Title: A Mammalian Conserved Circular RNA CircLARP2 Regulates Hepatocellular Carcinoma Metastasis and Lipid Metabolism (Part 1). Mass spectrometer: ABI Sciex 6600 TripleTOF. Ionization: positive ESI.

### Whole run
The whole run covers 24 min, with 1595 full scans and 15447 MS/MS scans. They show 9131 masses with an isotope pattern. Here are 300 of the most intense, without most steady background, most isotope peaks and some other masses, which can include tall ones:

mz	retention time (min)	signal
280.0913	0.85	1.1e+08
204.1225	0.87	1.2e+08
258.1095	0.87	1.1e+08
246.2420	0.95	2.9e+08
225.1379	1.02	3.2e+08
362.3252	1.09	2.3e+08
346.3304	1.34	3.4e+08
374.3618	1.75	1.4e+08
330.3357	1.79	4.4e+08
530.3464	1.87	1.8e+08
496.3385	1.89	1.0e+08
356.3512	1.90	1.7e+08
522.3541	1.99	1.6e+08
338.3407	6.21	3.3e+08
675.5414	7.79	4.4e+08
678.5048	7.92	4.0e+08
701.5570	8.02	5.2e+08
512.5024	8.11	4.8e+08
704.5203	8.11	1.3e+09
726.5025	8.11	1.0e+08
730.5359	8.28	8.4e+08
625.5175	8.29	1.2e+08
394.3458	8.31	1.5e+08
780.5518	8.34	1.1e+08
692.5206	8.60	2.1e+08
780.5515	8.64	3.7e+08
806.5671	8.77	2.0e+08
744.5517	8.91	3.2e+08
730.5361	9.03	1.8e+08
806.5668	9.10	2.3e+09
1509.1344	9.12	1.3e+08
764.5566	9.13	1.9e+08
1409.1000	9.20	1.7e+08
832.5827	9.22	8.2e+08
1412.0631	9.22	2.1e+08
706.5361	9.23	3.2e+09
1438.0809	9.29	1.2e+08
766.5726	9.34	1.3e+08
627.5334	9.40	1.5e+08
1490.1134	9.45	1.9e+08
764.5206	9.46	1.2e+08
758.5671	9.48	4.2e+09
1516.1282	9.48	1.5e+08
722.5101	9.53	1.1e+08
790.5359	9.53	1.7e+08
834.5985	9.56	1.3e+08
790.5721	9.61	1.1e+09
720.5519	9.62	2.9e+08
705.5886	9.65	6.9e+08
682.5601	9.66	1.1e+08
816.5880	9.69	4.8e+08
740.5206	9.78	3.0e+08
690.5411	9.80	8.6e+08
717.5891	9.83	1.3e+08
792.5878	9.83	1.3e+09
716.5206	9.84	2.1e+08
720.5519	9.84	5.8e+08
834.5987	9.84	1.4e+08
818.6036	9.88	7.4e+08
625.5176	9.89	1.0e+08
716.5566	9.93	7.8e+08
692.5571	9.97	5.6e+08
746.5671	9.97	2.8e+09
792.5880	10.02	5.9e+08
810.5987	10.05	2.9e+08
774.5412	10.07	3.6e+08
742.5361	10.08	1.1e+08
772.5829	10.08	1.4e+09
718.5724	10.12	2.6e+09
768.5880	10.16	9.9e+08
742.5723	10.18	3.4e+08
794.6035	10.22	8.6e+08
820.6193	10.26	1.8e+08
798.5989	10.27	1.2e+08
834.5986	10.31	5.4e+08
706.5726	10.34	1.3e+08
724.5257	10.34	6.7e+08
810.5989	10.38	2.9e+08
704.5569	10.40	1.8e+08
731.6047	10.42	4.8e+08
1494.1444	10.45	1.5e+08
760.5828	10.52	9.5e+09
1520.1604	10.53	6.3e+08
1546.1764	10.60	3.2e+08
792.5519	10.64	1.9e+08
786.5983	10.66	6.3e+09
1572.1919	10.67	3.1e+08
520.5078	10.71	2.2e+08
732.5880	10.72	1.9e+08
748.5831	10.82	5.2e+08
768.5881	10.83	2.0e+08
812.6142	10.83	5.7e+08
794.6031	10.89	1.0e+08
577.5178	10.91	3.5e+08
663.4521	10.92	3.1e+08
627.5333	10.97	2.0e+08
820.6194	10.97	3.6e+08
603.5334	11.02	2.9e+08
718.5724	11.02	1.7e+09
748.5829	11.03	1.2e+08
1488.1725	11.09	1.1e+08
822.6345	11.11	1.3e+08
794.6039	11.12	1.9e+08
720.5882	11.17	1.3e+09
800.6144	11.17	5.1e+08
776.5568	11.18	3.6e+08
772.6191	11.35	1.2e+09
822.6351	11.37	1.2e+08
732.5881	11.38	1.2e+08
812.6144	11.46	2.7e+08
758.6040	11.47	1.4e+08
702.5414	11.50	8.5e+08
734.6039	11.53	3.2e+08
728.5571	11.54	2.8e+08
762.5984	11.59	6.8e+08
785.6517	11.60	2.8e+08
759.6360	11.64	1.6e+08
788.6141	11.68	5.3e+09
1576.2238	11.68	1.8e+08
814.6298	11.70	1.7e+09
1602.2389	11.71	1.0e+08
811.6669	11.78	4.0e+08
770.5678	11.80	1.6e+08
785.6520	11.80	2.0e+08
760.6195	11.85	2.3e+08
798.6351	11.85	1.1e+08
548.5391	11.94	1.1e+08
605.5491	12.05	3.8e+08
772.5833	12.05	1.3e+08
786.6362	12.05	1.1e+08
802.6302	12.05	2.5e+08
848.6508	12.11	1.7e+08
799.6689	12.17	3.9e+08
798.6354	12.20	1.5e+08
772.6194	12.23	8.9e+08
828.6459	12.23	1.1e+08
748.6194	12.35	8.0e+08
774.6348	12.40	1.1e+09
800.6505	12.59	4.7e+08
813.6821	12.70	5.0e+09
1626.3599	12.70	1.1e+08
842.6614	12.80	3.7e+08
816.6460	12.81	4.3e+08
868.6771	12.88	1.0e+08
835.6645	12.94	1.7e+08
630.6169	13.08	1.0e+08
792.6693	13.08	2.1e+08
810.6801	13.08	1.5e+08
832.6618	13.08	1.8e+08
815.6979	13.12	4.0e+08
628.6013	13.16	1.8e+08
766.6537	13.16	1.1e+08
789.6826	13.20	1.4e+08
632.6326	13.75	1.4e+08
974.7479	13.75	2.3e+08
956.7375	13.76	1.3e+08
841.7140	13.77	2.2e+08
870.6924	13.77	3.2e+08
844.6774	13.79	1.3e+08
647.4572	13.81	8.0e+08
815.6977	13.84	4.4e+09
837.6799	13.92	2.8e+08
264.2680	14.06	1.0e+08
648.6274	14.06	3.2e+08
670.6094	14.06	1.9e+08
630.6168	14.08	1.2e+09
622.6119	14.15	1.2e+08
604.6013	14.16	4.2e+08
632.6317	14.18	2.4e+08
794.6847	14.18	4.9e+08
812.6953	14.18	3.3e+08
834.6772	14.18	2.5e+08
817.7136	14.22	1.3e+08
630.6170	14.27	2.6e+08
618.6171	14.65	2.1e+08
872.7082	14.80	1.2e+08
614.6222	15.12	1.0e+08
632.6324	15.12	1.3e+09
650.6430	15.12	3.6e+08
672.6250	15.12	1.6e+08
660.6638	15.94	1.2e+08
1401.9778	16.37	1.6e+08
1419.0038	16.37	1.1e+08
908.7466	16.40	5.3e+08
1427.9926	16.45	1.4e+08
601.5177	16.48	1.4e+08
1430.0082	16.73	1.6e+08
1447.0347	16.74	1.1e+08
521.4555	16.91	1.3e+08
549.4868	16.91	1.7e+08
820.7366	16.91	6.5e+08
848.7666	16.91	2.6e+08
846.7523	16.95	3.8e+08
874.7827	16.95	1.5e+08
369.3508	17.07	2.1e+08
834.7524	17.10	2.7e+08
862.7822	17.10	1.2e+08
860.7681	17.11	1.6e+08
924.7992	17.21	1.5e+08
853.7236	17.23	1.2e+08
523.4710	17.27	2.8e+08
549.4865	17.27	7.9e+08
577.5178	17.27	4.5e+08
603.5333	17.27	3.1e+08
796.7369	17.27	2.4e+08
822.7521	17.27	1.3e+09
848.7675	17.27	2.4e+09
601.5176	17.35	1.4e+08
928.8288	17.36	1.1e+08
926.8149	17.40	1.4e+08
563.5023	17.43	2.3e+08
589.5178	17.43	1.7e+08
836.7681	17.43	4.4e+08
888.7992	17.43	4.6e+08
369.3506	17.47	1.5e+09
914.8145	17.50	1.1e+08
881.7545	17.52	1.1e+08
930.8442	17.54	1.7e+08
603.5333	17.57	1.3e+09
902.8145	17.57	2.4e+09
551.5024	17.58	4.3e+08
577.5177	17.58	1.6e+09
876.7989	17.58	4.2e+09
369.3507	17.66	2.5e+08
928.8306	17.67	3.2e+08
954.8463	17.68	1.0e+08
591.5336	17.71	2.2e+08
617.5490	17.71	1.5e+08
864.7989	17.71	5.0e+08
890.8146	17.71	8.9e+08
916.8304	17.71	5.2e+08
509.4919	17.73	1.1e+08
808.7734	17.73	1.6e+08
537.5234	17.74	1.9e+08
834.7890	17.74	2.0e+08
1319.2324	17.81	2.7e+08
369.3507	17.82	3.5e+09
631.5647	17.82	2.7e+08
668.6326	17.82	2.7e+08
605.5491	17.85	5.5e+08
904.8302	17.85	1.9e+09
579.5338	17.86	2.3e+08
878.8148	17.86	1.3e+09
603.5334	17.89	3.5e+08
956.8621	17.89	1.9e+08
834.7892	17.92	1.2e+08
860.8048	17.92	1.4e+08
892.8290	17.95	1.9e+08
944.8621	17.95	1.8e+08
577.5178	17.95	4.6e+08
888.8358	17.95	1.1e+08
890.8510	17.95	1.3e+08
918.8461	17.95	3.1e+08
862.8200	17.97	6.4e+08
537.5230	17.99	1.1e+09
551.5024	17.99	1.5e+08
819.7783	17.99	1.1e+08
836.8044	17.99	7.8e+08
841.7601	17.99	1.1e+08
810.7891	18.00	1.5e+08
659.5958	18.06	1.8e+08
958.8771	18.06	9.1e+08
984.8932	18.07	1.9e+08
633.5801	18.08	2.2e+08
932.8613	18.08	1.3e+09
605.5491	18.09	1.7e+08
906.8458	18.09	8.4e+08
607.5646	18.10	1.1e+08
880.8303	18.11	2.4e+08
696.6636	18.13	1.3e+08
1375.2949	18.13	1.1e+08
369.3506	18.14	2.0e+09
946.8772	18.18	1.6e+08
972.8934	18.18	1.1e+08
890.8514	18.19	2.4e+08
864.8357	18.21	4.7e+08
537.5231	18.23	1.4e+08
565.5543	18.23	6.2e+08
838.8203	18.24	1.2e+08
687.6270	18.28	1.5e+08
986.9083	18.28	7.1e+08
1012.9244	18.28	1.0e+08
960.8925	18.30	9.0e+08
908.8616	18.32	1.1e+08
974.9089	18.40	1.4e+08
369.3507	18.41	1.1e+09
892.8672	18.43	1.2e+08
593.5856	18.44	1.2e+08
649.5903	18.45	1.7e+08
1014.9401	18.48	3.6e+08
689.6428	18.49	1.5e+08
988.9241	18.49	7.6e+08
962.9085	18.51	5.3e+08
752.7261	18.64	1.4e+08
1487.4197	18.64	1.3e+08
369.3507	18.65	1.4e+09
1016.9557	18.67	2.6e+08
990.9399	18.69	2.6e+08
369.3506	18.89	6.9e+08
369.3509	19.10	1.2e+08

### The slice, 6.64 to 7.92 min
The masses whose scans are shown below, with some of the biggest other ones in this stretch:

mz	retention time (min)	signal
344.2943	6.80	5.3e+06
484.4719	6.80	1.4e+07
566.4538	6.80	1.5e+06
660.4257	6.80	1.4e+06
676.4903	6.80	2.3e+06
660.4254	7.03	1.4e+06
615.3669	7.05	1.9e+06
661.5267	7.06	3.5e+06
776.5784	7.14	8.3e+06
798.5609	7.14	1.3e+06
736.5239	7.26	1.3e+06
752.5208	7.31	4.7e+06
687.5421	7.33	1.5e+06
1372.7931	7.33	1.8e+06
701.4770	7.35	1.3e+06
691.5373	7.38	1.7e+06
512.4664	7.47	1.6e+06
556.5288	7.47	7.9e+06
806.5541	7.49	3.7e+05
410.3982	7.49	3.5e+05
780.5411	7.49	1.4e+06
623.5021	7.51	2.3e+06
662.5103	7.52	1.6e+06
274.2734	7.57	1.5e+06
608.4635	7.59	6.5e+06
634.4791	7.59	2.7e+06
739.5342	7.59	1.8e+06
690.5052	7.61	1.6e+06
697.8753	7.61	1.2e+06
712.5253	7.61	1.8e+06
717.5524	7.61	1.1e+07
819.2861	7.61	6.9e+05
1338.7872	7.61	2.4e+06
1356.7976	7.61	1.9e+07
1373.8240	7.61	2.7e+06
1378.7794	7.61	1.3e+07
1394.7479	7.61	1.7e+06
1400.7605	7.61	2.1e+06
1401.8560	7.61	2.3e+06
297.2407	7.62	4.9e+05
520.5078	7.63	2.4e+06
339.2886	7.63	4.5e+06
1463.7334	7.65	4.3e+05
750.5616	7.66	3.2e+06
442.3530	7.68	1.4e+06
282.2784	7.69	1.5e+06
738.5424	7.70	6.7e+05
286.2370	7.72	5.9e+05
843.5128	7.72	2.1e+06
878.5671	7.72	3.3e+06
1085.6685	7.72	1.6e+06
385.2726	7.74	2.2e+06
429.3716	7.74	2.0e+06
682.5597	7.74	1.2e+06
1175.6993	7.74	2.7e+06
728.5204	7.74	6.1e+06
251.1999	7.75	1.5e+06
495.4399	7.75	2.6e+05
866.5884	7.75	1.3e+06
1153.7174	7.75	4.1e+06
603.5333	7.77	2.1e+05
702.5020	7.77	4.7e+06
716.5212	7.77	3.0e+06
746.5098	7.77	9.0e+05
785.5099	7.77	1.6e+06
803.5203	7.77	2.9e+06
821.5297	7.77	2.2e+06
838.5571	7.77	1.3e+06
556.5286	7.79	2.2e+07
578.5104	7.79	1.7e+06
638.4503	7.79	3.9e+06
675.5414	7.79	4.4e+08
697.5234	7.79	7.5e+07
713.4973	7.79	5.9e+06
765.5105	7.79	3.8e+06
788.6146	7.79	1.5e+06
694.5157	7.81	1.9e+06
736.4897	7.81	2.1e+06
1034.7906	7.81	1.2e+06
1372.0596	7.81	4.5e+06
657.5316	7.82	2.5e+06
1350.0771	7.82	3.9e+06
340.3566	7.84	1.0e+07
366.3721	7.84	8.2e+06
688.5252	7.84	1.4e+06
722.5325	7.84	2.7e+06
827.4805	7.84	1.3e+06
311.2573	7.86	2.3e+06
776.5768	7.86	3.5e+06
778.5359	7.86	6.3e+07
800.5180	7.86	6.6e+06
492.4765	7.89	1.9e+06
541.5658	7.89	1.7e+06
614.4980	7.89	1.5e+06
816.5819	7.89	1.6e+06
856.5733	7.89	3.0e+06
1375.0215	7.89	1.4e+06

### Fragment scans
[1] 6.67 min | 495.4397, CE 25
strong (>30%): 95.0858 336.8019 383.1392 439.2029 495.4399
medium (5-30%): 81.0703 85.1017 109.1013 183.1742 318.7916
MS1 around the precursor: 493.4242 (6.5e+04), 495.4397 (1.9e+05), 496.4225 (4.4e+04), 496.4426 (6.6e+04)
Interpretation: Best ion formula, uncertain: C31H59O4+. This spectrum alone may not be enough to confirm it.

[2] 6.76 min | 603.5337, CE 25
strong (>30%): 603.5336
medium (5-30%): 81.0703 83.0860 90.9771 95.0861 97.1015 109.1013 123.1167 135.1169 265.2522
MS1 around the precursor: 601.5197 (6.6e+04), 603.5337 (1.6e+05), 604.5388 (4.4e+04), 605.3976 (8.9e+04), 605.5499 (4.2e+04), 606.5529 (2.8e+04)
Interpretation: Best ion formula, uncertain: C39H71O4+. Confidence 0.74.

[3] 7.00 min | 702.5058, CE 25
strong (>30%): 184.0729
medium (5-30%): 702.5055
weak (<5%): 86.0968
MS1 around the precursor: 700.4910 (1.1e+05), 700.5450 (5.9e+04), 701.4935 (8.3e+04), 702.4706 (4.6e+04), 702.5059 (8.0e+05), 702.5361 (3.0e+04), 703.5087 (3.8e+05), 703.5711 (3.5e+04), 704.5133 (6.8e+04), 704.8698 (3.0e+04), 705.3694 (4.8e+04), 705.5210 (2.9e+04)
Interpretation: C38H73NO8P+; most likely C38H72NO8P as [M+H]+. No structure assigned. Confidence 1.00. Class: Glycerophospholipids.

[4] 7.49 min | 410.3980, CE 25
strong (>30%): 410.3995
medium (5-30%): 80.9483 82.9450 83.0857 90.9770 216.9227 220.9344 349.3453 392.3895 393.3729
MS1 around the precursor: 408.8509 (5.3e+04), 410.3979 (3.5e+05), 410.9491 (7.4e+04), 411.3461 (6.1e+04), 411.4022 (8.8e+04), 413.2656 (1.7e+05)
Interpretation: The ion is C26H52NO2+.

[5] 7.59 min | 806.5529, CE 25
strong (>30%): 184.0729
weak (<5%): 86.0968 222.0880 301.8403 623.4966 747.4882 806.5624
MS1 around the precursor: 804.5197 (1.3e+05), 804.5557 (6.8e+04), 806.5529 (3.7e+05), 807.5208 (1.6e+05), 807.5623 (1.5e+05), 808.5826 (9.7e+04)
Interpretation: The ion is C42H81NO11P+. Confidence 0.96. Class: Glycerophospholipids.

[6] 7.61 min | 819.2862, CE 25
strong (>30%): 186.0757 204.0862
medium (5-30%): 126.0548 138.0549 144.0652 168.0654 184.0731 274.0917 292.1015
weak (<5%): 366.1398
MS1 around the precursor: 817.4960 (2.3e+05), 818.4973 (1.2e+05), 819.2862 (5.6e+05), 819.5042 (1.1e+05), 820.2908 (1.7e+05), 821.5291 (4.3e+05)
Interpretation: Assigned product ions: 274.0917 C11H16NO7+, 204.0862 C8H14NO5+, 186.0757 C8H12NO4+, 144.0652 C6H10NO3+, 138.0549 C7H8NO2+, 126.0548 C6H8NO2+. The ion is C31H51N2O23+. Confidence 0.95. Class: Organooxygen compounds.

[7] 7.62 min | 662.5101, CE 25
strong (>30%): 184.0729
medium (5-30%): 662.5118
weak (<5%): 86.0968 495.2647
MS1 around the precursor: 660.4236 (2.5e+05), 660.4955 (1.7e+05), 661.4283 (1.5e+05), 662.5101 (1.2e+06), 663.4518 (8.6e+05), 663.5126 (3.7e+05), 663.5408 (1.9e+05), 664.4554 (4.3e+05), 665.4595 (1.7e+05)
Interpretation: Level 3: PC O-28:1 | C36H72NO7P | [M+H]+. Sum composition; the individual chains are not resolved.

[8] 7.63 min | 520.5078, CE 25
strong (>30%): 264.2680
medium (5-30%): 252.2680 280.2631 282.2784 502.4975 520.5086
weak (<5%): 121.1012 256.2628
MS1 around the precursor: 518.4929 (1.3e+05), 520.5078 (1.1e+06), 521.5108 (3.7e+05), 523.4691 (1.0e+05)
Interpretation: Assigned product ions: 502.4975 C34H64NO+, 282.2784 C18H36NO+, 280.2631 C18H34NO+, 264.2680 C18H34N+, 252.2680 C17H34N+. The ion is C34H66NO2+. Confidence 1.00. Class: Sphingolipids.

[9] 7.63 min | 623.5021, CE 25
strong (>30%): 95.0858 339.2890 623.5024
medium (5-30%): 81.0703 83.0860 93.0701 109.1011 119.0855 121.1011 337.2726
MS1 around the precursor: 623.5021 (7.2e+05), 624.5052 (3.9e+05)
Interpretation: Peaks explained: 339.2890 C21H39O3+, 95.0858 C7H11+. C41H67O4+; most likely C41H68O5 as [M+H-H2O]+. No structure assigned. Confidence 0.93. Class: Glycerolipids.

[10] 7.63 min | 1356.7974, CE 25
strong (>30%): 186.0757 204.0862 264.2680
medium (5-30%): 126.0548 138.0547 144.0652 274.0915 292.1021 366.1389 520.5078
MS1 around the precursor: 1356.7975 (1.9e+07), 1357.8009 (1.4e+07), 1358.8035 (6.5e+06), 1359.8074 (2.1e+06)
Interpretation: C65H118N3O26+; most likely C65H117N3O26 as [M+H]+. No structure assigned. Confidence 0.97. Class: Sphingolipids.
Ranked candidates for C65H117N3O26 [M+H]+: GM2 d18:1/16:0, CCCCCCCCCCCCCC=CC(O)C(COC1OC(CO)C(OC2OC(CO)C(OC3OC(CO)C(O)C(O)C3NC(C)=O)C(OC3(C(=O)O)CC(O)C(NC(C)=O)C(C(O)C(O)CO)O3)C2O)C(O)C1O)NC(=O)CCCCCCCCCCCCCCC: 47% | GM2 d20:1/14:0, CCCCCCCCCCCCCCCC=CC(O)C(COC1OC(CO)C(OC2OC(CO)C(OC3OC(CO)C(O)C(O)C3NC(C)=O)C(OC3(C(=O)O)CC(O)C(NC(C)=O)C(C(O)C(O)CO)O3)C2O)C(O)C1O)NC(=O)CCCCCCCCCCCCC: 4% | CCCCCCCCCCCCCC=CC(O)C(COC1OC(CO)C(OC2OC(CO)C(OC3OC(COC4(C(=O)O)CC(O)C(NC(C)=O)C(C(O)C(O)CO)O4)C(O)C(O)C3NC(C)=O)C(O)C2O)C(O)C1O)NC(=O)CCCCCCCCCCCCCCC: 4% | none of these: 45%

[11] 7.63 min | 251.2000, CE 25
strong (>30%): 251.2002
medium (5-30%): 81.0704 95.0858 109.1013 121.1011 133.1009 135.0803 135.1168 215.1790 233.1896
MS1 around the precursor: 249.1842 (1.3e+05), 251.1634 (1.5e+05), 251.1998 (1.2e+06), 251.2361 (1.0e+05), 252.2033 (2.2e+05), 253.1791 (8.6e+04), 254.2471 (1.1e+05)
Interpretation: The ion is C16H27O2+. Confidence 1.00.

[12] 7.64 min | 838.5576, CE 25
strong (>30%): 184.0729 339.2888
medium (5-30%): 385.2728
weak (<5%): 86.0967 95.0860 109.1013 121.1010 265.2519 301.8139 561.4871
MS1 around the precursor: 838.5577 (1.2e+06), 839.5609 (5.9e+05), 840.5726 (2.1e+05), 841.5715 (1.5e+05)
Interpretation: Fragments: 339.2888 C21H39O3+, 184.0729 C5H15NO4P+. C46H81NO10P+; most likely C46H80NO10P as [M+H]+. No structure assigned. Confidence 0.96.

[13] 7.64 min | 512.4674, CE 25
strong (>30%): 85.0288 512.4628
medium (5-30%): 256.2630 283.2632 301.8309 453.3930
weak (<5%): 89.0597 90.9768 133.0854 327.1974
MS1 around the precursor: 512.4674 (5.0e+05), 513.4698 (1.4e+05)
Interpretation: Fragments: 453.3930 C28H53O4+, 85.0288 C4H5O2+. Lipid: CAR 24:0 (C31H61NO4, [M+H]+). The spectrum gives chain length, not branching or attachment site.

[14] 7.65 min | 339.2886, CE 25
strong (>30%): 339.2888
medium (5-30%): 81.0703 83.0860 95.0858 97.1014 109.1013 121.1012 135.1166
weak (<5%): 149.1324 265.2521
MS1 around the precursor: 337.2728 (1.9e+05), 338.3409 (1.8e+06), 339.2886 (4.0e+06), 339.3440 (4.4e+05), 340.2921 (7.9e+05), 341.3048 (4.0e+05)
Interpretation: Assigned ions: 97.1014 C7H13+, 95.0858 C7H11+, 83.0860 C6H11+. The ion is C21H39O3+. Confidence 1.00. Class: Glycerolipids. May be an in-source fragment.

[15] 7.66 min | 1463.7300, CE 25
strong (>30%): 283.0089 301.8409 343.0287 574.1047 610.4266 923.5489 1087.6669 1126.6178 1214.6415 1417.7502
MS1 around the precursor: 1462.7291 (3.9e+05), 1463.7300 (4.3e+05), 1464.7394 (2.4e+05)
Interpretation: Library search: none. No formula scored well.

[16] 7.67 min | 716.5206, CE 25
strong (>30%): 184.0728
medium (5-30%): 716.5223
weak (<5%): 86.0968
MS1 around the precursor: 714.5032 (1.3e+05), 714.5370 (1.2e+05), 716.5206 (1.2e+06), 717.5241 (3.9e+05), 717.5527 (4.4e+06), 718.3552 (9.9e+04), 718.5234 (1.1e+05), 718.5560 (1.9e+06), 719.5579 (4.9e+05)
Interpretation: C39H75NO8P+; most likely C39H74NO8P as [M+H]+. No structure assigned. Confidence 0.96. Class: Glycerophospholipids.

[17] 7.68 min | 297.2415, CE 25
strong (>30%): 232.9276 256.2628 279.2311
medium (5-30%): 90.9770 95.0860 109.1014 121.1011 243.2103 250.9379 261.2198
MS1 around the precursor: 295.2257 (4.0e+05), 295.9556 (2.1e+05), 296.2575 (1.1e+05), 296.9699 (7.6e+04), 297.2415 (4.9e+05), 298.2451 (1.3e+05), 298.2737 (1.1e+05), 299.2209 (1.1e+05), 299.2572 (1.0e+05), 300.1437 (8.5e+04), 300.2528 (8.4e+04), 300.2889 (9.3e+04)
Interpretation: The ion is C18H33O3+. Confidence 0.98.

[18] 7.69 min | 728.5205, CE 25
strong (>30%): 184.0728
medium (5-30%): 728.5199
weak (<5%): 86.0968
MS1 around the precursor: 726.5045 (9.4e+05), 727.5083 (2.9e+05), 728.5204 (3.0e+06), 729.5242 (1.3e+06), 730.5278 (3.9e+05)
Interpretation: [M+H]+ of PC 32:3, C40H74NO8P. Confidence 0.97.

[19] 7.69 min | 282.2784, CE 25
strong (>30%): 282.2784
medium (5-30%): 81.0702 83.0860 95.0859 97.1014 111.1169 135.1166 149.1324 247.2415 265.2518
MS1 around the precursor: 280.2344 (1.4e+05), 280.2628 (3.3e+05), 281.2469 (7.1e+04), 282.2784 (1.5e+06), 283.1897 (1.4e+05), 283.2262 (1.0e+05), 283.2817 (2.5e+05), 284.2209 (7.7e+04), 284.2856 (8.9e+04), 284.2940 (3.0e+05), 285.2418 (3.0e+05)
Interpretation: The ion is C18H36NO+. Confidence 1.00. Class: Fatty Acyls.

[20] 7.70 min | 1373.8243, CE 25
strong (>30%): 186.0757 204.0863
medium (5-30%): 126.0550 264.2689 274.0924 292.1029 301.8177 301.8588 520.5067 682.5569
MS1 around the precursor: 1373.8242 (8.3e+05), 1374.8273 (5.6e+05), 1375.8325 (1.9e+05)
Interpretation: Comes out with scan 10, and the two masses fit one molecule, C65H117N3O26, as [M+H]+ there and [M+NH4]+ here. That would make the ion C65H121N4O26+.
Ranked candidates for C65H117N3O26 [M+NH4]+: GM2 d18:1/16:0, CCCCCCCCCCCCCC=CC(O)C(COC1OC(CO)C(OC2OC(CO)C(OC3OC(CO)C(O)C(O)C3NC(C)=O)C(OC3(C(=O)O)CC(O)C(NC(C)=O)C(C(O)C(O)CO)O3)C2O)C(O)C1O)NC(=O)CCCCCCCCCCCCCCC: 44% | GM2 d20:1/14:0, CCCCCCCCCCCCCCCC=CC(O)C(COC1OC(CO)C(OC2OC(CO)C(OC3OC(CO)C(O)C(O)C3NC(C)=O)C(OC3(C(=O)O)CC(O)C(NC(C)=O)C(C(O)C(O)CO)O3)C2O)C(O)C1O)NC(=O)CCCCCCCCCCCCC: 6% | none of these: 50%

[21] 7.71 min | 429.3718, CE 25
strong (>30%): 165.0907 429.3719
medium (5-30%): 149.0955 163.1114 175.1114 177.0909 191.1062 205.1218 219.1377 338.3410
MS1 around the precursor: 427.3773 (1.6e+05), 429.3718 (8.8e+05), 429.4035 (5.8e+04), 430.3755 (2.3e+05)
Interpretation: The ion is C29H49O2+. Confidence 0.98. Class: Prenol lipids.

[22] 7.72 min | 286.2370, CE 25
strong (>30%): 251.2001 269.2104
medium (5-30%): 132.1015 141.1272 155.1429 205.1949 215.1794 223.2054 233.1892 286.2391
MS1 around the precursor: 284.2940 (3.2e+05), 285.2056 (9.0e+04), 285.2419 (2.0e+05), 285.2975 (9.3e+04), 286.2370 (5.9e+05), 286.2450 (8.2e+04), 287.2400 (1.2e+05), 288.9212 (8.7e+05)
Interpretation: Fragment formulas: 269.2104 C16H29O3+, 251.2001 C16H27O2+, 141.1272 C9H17O+. C16H32NO3+; most likely C16H28O3 as [M+NH4]+. No structure assigned. Confidence 0.85.

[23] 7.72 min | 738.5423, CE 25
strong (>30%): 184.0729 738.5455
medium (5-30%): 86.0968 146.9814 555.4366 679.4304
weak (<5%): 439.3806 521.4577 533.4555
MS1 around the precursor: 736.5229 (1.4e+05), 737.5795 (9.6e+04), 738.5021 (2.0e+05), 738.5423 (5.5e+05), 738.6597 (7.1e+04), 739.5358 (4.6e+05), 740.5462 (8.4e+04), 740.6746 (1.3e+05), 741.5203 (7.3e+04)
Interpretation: C42H77NO7P+; most likely C42H76NO7P as [M+H]+. No structure assigned. Confidence 0.94.

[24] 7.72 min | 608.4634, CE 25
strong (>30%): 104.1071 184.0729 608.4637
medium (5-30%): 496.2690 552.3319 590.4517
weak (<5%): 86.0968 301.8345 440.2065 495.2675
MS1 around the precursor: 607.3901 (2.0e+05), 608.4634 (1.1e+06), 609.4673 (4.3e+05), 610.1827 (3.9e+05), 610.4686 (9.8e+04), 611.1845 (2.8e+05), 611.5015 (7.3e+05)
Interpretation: Lipid: LPC 24:0 (C32H66NO7P, [M+H]+). The spectrum gives chain length, not branching or attachment site.

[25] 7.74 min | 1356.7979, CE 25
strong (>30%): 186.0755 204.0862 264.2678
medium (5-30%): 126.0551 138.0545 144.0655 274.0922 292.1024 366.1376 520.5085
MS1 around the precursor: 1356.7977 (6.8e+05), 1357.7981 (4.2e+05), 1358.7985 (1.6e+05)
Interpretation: Fragment formulas: 264.2678 C18H34N+, 204.0862 C8H14NO5+, 186.0755 C8H12NO4+. C65H118N3O26+; most likely C65H117N3O26 as [M+H]+. No structure assigned. Confidence 0.97. Class: Sphingolipids.
Ranked candidates for C65H117N3O26 [M+H]+: GM2 d18:1/16:0, CCCCCCCCCCCCCC=CC(O)C(COC1OC(CO)C(OC2OC(CO)C(OC3OC(CO)C(O)C(O)C3NC(C)=O)C(OC3(C(=O)O)CC(O)C(NC(C)=O)C(C(O)C(O)CO)O3)C2O)C(O)C1O)NC(=O)CCCCCCCCCCCCCCC: 48% | CCCCCCCCCCCCCC=CC(O)C(COC1OC(CO)C(OC2OC(CO)C(OC3OC(COC4(C(=O)O)CC(O)C(NC(C)=O)C(C(O)C(O)CO)O4)C(O)C(O)C3NC(C)=O)C(O)C2O)C(O)C1O)NC(=O)CCCCCCCCCCCCCCC: 5% | none of these: 47%

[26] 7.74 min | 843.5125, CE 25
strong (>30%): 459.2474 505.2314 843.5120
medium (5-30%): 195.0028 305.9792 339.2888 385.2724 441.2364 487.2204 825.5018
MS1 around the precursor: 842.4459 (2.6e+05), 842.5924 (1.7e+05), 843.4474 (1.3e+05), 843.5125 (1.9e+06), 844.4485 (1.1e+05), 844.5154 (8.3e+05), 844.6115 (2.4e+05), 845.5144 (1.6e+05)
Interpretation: Peaks explained: 505.2314 C25H39NaO7P+, 459.2474 C21H41NaO7P+, 339.2888 C21H39O3+. C46H77NaO10P+; most likely C46H77O10P as [M+Na]+. No structure assigned. Confidence 0.93. Class: Glycerophospholipids.

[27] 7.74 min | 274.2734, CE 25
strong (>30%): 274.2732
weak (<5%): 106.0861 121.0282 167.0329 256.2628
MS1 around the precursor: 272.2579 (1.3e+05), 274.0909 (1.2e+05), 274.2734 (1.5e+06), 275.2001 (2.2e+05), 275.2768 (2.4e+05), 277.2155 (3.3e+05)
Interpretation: Fragments: 256.2628 C16H34NO+, 106.0861 C4H12NO2+. The ion is C16H36NO2+. Confidence 1.00.
Ranked candidates: Palmitic acid, CCCCCCCCCCCCCCCC(=O)O as [M+NH4]+: 29% | Lauryldiethanolamine, CCCCCCCCCCCCN(CCO)CCO as [M+H]+: 4% | none of these: 67%

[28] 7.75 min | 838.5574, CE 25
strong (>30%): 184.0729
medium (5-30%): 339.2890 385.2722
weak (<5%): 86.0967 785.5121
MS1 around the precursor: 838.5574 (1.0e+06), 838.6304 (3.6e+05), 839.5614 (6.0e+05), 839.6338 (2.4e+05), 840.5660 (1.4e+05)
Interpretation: Appears at about the same time as scan 26, and together they fit one molecule, C46H77O10P, as [M+Na]+ there and [M+NH4]+ here. That would make the ion C46H81NO10P+.

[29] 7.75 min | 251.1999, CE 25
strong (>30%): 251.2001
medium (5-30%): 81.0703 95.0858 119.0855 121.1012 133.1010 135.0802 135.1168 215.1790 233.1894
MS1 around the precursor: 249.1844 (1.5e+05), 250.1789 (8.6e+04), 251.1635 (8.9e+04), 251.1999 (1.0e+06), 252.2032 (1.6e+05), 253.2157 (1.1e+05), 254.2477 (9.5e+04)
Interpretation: Peaks explained: 233.1894 C16H25O+, 215.1790 C16H23+, 121.1012 C9H13+, 81.0703 C6H9+. The ion is C16H27O2+. Confidence 1.00.

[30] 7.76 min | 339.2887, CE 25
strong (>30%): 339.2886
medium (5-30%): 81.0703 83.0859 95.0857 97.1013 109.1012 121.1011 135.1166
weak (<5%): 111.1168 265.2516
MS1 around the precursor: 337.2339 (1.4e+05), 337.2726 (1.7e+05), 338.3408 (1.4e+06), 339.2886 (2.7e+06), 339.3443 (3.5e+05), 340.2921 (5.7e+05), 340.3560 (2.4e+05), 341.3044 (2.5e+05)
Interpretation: The ion is C21H39O3+. Confidence 1.00. Class: Glycerolipids. May be an in-source fragment.

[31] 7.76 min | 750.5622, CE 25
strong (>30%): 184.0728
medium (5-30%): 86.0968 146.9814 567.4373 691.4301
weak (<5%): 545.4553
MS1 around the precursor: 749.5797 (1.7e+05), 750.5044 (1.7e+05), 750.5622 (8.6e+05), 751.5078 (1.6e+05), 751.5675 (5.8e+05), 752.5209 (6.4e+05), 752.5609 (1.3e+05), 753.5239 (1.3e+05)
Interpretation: The ion is C40H81NO9P+. Confidence 1.00. Class: Glycerophospholipids.

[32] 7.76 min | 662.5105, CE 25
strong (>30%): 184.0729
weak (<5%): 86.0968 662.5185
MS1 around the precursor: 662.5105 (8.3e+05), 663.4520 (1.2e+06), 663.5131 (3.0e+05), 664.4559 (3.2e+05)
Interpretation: C36H73NO7P+; most likely C36H72NO7P as [M+H]+. No structure assigned. Confidence 0.94.

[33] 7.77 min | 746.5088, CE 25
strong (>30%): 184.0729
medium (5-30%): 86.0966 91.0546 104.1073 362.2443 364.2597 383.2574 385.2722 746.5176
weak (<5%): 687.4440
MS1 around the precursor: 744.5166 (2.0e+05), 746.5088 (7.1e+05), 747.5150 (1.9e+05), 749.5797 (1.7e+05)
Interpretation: Assigned product ions: 385.2722 C18H42O6P+, 383.2574 C25H35O3+, 184.0729 C5H15NO4P+. Formula only (level 4): ion C43H73NO7P+; adduct uncertain.

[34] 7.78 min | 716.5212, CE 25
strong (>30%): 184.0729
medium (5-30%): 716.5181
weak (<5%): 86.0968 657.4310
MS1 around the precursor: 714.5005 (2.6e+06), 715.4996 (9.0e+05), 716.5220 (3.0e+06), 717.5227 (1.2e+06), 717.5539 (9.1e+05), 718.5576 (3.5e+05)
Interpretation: The ion is C39H75NO8P+. Confidence 0.96.

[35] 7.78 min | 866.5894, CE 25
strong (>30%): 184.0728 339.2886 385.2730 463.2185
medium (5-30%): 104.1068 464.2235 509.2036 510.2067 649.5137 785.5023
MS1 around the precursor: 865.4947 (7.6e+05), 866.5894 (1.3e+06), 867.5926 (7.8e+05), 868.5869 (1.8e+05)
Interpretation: Fragment formulas: 385.2730 C25H37O3+, 339.2886 C21H39O3+, 184.0728 C5H15NO4P+, 104.1068 C5H14NO+. A weak lead: PS 42:5, C48H84NO10P, [M+H]+. Confidence 0.58.

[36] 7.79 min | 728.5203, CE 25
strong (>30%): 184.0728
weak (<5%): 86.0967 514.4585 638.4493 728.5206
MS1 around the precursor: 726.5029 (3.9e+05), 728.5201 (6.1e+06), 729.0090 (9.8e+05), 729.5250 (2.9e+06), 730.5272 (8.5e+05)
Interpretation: Level 3: PC 32:3 | C40H74NO8P | [M+H]+. Only the total of carbons and double bonds is known.

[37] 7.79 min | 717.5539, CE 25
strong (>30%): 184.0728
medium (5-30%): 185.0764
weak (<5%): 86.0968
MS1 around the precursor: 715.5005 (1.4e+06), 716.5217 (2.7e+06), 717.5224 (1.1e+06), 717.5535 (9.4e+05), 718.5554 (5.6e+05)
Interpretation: Best ion formula, uncertain: C39H78N2O7P+. The spectrum may be mixed.

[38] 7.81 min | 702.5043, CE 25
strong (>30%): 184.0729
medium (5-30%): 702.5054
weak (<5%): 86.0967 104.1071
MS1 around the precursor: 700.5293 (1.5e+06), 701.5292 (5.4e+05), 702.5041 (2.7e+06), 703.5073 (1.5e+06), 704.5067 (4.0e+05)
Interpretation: Fragments are those of a phosphatidylcholine. Mass fits PC 30:2, C38H72NO8P, as [M+H]+.

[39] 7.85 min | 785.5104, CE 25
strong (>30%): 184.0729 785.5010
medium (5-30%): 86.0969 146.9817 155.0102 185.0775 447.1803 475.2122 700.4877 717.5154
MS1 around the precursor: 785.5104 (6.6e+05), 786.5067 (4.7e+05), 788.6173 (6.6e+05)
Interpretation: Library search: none. No formula scored well. Small ions: 86.0969 C5H12N+.

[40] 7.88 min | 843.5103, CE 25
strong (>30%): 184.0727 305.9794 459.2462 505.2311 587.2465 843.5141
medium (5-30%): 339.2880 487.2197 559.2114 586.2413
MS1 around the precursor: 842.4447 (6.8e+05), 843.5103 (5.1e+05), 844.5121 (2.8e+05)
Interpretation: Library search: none. No formula scored well.

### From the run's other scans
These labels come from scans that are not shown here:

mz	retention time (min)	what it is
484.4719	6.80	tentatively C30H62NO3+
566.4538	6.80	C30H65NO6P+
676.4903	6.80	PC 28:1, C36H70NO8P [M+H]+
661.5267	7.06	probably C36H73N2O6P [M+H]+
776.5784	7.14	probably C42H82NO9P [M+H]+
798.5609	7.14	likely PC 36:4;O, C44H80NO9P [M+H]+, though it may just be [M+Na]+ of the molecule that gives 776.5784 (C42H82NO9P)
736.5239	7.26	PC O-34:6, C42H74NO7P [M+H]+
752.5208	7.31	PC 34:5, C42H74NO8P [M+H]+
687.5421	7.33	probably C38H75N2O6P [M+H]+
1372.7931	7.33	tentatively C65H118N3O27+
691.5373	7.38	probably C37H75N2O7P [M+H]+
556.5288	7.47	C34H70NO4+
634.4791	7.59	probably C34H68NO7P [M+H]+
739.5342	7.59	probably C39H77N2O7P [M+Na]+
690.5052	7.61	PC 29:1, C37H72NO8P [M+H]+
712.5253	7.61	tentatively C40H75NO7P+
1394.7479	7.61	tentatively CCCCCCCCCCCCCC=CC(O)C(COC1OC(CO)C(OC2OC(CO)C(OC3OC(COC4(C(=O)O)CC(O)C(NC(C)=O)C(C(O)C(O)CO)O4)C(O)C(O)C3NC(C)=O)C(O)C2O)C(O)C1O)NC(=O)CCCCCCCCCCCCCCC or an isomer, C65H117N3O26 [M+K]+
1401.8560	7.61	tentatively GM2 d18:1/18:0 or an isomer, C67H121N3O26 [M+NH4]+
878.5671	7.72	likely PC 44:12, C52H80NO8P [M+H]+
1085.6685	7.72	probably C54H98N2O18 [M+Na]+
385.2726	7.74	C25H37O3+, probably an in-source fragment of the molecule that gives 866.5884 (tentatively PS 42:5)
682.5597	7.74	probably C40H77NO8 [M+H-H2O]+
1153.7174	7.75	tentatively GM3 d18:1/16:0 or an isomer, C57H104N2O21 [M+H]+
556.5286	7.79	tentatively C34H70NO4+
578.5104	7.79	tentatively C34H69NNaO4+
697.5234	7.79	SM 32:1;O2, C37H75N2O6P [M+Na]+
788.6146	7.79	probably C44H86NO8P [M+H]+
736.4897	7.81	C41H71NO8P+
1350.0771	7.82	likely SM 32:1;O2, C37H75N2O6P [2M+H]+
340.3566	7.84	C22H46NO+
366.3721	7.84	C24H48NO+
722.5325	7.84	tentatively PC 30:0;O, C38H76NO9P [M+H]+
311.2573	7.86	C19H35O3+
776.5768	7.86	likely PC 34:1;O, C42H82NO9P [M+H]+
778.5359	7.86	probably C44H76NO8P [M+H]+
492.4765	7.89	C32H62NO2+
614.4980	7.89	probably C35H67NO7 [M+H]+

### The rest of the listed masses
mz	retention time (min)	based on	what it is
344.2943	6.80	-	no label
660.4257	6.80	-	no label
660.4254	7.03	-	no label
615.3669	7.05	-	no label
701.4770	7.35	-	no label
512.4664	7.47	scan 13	CAR 24:0, C31H61NO4 [M+H]+
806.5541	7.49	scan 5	C42H81NO11P+
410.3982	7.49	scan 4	probably C26H52NO2+
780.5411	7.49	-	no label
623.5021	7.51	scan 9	probably C41H68O5 [M+H-H2O]+
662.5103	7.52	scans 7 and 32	PC O-28:1, C36H72NO7P [M+H]+
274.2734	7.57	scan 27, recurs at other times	C16H36NO2+ (perhaps background, or a peak's tail)
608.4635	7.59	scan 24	LPC 24:0, C32H66NO7P [M+H]+
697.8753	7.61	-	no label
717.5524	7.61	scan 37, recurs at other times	tentatively C39H78N2O7P+ (the spectrum may be mixed) (perhaps background, or a peak's tail)
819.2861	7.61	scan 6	C31H51N2O23+
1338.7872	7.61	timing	probably [M+H-H2O]+ of the molecule that gives 1356.7976 (C65H117N3O26)
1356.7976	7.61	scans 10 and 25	probably C65H117N3O26 [M+H]+
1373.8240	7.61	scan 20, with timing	probably [M+NH4]+ of the molecule that gives 1394.7479 (C65H117N3O26)
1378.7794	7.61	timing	probably [M+Na]+ of the molecule that gives 1394.7479 (C65H117N3O26)
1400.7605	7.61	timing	probably [M+2Na-H]+ of the molecule that gives 1394.7479 (C65H117N3O26)
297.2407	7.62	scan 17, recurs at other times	C18H33O3+ (perhaps background, or a peak's tail)
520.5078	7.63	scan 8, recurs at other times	C34H66NO2+ (perhaps background, or a peak's tail)
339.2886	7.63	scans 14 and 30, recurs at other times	C21H39O3+ (perhaps background, or a peak's tail)
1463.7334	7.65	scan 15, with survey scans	probably an isotope peak of 1462.7313
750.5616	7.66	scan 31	C40H81NO9P+
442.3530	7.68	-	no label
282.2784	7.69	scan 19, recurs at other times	C18H36NO+ (perhaps background, or a peak's tail)
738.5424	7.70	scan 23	probably C42H76NO7P [M+H]+
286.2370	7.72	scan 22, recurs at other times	probably C16H28O3 [M+NH4]+ (perhaps background, or a peak's tail)
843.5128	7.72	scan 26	probably C46H77O10P [M+Na]+
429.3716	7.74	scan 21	C29H49O2+
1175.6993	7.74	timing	probably [M+Na]+ of the molecule that gives 1153.7174 (tentatively GM3 d18:1/16:0 or an isomer)
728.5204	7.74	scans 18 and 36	PC 32:3, C40H74NO8P [M+H]+
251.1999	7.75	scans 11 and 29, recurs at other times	C16H27O2+ (perhaps background, or a peak's tail)
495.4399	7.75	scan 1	tentatively C31H59O4+
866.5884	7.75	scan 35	tentatively PS 42:5, C48H84NO10P [M+H]+
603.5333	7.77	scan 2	tentatively C39H71O4+
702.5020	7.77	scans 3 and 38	PC 30:2, C38H72NO8P [M+H]+
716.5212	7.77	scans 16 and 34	probably C39H74NO8P [M+H]+
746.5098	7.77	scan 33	C43H73NO7P+
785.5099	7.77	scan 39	no label
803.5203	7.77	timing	probably [M+H-H2O]+ of the molecule that gives 843.5128 (C46H77O10P)
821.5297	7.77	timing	probably [M+H]+ of the molecule that gives 843.5128 (C46H77O10P)
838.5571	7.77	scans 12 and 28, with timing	probably [M+NH4]+ of the molecule that gives 843.5128 (C46H77O10P)
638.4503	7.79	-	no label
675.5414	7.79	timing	probably [M+H]+ of the molecule that gives 697.5234 (SM 32:1;O2)
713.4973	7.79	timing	probably [M+K]+ of the molecule that gives 697.5234 (SM 32:1;O2)
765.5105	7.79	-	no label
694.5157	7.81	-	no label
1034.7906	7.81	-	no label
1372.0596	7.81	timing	probably [2M+Na]+ of the molecule that gives 697.5234 (SM 32:1;O2)
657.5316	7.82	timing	probably [M+H-H2O]+ of the molecule that gives 1350.0771 (likely SM 32:1;O2)
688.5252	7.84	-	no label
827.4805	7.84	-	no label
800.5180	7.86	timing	probably [M+Na]+ of the molecule that gives 778.5359 (C44H76NO8P)
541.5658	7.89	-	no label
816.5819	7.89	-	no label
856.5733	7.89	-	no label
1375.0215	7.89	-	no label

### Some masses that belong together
- At 7.61 min, 4 masses probably come from one molecule, tentatively CCCCCCCCCCCCCC=CC(O)C(COC1OC(CO)C(OC2OC(CO)C(OC3OC(COC4(C(=O)O)CC(O)C(NC(C)=O)C(C(O)C(O)CO)O4)C(O)C(O)C3NC(C)=O)C(O)C2O)C(O)C1O)NC(=O)CCCCCCCCCCCCCCC or an isomer (C65H117N3O26): 1394.7479 [M+K]+, 1378.7794 [M+Na]+, 1373.8240 [M+NH4]+ and 1400.7605 [M+2Na-H]+.
- At 7.61 min, 2 masses probably come from one molecule, C65H117N3O26: 1356.7976 [M+H]+ and 1338.7872 [M+H-H2O]+.
- At 7.72 min, 4 masses probably come from one molecule, C46H77O10P: 843.5128 [M+Na]+, 821.5297 [M+H]+, 838.5571 [M+NH4]+ and 803.5203 [M+H-H2O]+.
- At 7.75 min, 2 masses probably come from one molecule, tentatively PS 42:5 (C48H84NO10P): 866.5884 [M+H]+ and 385.2726 fragment.
- At 7.75 min, 2 masses probably come from one molecule, tentatively GM3 d18:1/16:0 or an isomer (C57H104N2O21): 1153.7174 [M+H]+ and 1175.6993 [M+Na]+.
- At 7.79 min, 4 masses probably come from one molecule, SM 32:1;O2 (C37H75N2O6P): 697.5234 [M+Na]+, 675.5414 [M+H]+, 713.4973 [M+K]+ and 1372.0596 [2M+Na]+.
- At 7.82 min, 2 masses probably come from one molecule, likely SM 32:1;O2 (C37H75N2O6P): 1350.0771 [2M+H]+ and 657.5316 [M+H-H2O]+.
- At 7.86 min, 2 masses probably come from one molecule, C44H76NO8P: 778.5359 [M+H]+ and 800.5180 [M+Na]+.